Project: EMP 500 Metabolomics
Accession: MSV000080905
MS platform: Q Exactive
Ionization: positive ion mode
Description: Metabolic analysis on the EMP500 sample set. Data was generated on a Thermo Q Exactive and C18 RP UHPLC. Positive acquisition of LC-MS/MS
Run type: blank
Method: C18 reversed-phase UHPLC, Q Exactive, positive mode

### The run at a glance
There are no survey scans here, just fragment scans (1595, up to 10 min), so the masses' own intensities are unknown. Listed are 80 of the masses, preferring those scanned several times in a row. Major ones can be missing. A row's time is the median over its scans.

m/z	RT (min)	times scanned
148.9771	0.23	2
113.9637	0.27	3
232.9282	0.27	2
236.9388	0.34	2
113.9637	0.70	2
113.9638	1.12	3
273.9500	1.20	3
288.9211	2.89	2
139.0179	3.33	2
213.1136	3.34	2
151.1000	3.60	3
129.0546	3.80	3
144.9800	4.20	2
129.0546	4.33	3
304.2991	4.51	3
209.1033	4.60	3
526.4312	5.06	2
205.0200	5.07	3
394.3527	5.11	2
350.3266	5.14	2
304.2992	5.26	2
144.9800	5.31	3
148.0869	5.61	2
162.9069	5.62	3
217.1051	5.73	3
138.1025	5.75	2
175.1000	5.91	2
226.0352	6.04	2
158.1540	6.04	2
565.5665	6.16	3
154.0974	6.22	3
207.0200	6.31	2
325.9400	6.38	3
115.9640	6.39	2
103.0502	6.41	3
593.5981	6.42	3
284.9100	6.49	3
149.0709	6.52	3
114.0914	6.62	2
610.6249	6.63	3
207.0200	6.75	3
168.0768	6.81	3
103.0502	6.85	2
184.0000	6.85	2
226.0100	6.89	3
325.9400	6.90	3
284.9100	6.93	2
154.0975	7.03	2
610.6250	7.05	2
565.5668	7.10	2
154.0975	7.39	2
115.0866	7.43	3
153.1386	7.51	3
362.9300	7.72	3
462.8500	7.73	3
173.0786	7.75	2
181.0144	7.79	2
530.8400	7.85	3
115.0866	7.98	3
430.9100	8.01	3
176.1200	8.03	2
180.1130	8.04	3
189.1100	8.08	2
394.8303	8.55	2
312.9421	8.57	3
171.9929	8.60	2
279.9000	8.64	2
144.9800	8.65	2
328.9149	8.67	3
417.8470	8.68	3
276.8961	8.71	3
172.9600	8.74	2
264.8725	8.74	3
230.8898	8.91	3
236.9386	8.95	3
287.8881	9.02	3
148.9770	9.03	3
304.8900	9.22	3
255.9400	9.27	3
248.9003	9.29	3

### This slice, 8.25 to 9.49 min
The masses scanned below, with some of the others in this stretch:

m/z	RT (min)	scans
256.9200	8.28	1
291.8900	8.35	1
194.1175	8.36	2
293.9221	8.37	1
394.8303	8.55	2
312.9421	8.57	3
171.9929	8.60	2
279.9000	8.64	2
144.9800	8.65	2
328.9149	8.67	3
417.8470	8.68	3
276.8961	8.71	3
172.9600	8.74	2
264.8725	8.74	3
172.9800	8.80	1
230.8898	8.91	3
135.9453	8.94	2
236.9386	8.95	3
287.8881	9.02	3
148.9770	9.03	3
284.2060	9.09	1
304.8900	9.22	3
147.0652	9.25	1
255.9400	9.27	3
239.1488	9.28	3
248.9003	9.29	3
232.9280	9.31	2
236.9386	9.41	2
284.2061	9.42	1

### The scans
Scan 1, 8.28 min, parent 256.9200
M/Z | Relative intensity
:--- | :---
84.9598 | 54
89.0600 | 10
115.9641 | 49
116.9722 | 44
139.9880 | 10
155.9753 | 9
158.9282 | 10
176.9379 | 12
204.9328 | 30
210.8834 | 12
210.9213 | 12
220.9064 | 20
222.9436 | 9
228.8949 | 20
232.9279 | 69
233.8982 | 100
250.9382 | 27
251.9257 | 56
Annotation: Reads as inorganic or metal-containing ion. Estimated probability 0.80.

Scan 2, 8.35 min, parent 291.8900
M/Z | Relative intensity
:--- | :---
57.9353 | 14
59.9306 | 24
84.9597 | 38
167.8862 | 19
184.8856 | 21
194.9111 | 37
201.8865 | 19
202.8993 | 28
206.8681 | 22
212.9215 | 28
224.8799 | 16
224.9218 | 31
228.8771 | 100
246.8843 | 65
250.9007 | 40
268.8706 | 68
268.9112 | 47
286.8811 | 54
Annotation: Reads as inorganic or metal-containing ion. Estimated probability 0.80.

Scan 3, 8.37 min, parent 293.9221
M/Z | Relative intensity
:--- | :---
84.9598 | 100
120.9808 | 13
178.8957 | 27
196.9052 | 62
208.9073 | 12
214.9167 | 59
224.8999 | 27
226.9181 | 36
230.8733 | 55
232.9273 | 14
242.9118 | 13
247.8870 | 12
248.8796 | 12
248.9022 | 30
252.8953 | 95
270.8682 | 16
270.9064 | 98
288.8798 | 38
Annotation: Reads as inorganic or metal-containing ion. Estimated probability 0.65.

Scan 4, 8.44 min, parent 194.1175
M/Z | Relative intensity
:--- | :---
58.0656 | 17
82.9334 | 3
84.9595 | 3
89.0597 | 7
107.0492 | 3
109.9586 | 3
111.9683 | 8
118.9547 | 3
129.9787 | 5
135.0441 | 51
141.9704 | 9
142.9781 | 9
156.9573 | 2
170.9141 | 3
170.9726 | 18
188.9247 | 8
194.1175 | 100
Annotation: The ion is C11H16NO2+. Estimated probability 0.99.
Fragment ions:
- 194.1175 = C11H16NO2+ (precursor)
- 135.0441 = C8H7O2+ (loss of C3H9N)
- 107.0492 = C7H7O+ (loss of C4H9NO)
- 58.0656 = C3H8N+ (loss of C8H8O2)
Structure candidates, most likely first:
- 4-[2-(methylamino)propyl]benzoic acid, CNC(C)Cc1ccc(C(=O)O)cc1 as [M+H]+, p=6%
- 3,4-Methylenedioxy-N-methylamphetamine (MDMA), CNC(C)Cc1ccc2c(c1)OCO2 as [M+H]+, p=6%
- (4-carboxyphenyl)methyl-trimethylazanium, C[N+](C)(C)Cc1ccc(C(=O)O)cc1 as [M]+, p=5%
- not listed, p=83%

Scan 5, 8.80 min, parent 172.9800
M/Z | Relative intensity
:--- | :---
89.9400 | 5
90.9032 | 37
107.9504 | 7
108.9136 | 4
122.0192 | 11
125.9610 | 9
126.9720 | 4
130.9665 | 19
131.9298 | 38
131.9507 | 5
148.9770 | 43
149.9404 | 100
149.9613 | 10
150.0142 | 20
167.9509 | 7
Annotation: Reads as inorganic or metal-containing ion. Estimated probability 0.80.

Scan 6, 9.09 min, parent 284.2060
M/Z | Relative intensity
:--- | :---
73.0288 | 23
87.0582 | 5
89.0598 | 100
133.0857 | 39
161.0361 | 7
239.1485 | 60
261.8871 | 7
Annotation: C12H30NO6+; most likely C12H26O6 as [M+NH4]+. No structure assigned. Estimated probability 0.90. Class: Organooxygen compounds.
Fragment ions:
- 239.1485 = C10H23O6+ (loss of C2H7N)
- 133.0857 = C6H13O3+
- 89.0598 = C4H9O2+
- 73.0288 = C3H5O2+
Structure candidates for C12H26O6 [M+NH4]+, most likely first:
- 3,6,9,12,15-Pentaoxaheptadecan-1-ol, CCOCCOCCOCCOCCOCCO, p=33%
- not listed, p=67%

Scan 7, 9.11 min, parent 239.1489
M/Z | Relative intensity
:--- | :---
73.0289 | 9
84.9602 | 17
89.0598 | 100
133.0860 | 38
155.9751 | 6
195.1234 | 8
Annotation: The ion is C10H23O6+. Estimated probability 1.00. Class: Organooxygen compounds. May be an in-source fragment.
Fragment ions:
- 195.1234 = C8H19O5+ (loss of C2H4O)
- 133.0860 = C6H13O3+ (loss of C4H10O3)
- 89.0598 = C4H9O2+ (loss of C6H14O4)
- 73.0289 = C3H5O2+

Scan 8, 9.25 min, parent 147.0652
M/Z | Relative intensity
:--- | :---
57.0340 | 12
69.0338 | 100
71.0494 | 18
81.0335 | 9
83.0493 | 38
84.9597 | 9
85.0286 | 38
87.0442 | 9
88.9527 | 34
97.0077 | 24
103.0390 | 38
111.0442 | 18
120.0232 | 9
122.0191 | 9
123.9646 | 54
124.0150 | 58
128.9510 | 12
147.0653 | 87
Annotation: The ion is C6H11O4+. Estimated probability 1.00.
Fragment ions:
- 147.0653 = C6H11O4+ (precursor)
- 111.0442 = C6H7O2+ (loss of 2 H2O)
- 103.0390 = C4H7O3+ (loss of C2H4O)
- 87.0442 = C4H7O2+ (loss of C2H4O2)
- 85.0286 = C4H5O2+ (loss of C2H6O2)
- 83.0493 = C5H7O+ (loss of CH2O2 + H2O)
- 81.0335 = C5H5O+
- 71.0494 = C4H7O+ (loss of C2H4O3)
- 69.0338 = C4H5O+ (loss of C2H6O3)
- 57.0340 = C3H5O+ (loss of C3H6O3)
Structure candidates, most likely first:
- Isosorbide, OC1COC2C(O)COC12 as [M+H]+, p=21%
- 1,5-anhydro-glucitol, OCC1OCC(O)C(O)C1O as [M+H-H2O]+, p=8%
- Arabino-2-deoxyhexose, OCC1OC(O)CC(O)C1O as [M+H-H2O]+, p=7%
- 2-[(1R)-1,2-dihydroxyethyl]oxolane-3,4-diol, OCC(O)C1OCC(O)C1O as [M+H-H2O]+, p=5%
- 5-[(1R)-1,2-dihydroxyethyl]oxolane-2,4-diol, OCC(O)C1OC(O)CC1O as [M+H-H2O]+, p=3%
- not listed, p=56%

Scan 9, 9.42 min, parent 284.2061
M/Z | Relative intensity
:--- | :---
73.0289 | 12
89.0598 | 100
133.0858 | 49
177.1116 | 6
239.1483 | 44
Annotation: C12H30NO6+; most likely C12H26O6 as [M+NH4]+. No structure assigned. Estimated probability 0.92. Class: Organooxygen compounds.
Fragment ions:
- 239.1483 = C10H23O6+ (loss of C2H7N)
- 133.0858 = C6H13O3+
- 89.0598 = C4H9O2+
- 73.0289 = C3H5O2+
Structure candidates for C12H26O6 [M+NH4]+, most likely first:
- 3,6,9,12,15-Pentaoxaheptadecan-1-ol, CCOCCOCCOCCOCCOCCO, p=33%
- not listed, p=67%

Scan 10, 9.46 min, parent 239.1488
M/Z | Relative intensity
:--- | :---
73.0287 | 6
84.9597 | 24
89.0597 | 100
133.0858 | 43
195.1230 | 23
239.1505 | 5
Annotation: The ion is C10H23O6+. Estimated probability 1.00. Class: Organooxygen compounds. May be an in-source fragment.
Fragment ions:
- 239.1505 = C10H23O6+ (precursor)
- 195.1230 = C8H19O5+ (loss of C2H4O)
- 133.0858 = C6H13O3+ (loss of C4H10O3)
- 89.0597 = C4H9O2+ (loss of C6H14O4)
- 73.0287 = C3H5O2+

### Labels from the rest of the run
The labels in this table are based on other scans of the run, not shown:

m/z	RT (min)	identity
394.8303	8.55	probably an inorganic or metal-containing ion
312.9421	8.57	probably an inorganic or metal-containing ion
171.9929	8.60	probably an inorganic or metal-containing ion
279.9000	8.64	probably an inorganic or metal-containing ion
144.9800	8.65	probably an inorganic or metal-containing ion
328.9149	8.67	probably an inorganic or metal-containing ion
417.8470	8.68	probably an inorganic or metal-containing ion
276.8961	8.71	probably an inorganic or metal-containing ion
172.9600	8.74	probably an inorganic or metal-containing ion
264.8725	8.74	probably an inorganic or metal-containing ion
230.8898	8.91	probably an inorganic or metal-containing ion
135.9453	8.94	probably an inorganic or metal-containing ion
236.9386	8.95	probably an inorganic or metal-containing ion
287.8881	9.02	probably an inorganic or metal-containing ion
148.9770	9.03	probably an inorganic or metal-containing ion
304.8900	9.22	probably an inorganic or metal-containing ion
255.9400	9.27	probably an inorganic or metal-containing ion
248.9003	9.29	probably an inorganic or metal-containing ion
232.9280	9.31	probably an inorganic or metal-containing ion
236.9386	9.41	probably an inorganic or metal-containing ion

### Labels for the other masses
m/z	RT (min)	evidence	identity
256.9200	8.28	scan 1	probably an inorganic or metal-containing ion
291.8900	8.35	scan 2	probably an inorganic or metal-containing ion
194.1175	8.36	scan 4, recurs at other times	C11H16NO2+ (perhaps background, or a peak's tail)
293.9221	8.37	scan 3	probably an inorganic or metal-containing ion
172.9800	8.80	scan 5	probably an inorganic or metal-containing ion
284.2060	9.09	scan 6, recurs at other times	probably C12H26O6 [M+NH4]+ (perhaps background, or a peak's tail)
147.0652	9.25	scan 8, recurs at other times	C6H11O4+ (perhaps background, or a peak's tail)
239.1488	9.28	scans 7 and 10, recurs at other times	C10H23O6+ (perhaps background, or a peak's tail)
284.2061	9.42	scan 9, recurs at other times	probably C12H26O6 [M+NH4]+ (perhaps background, or a peak's tail)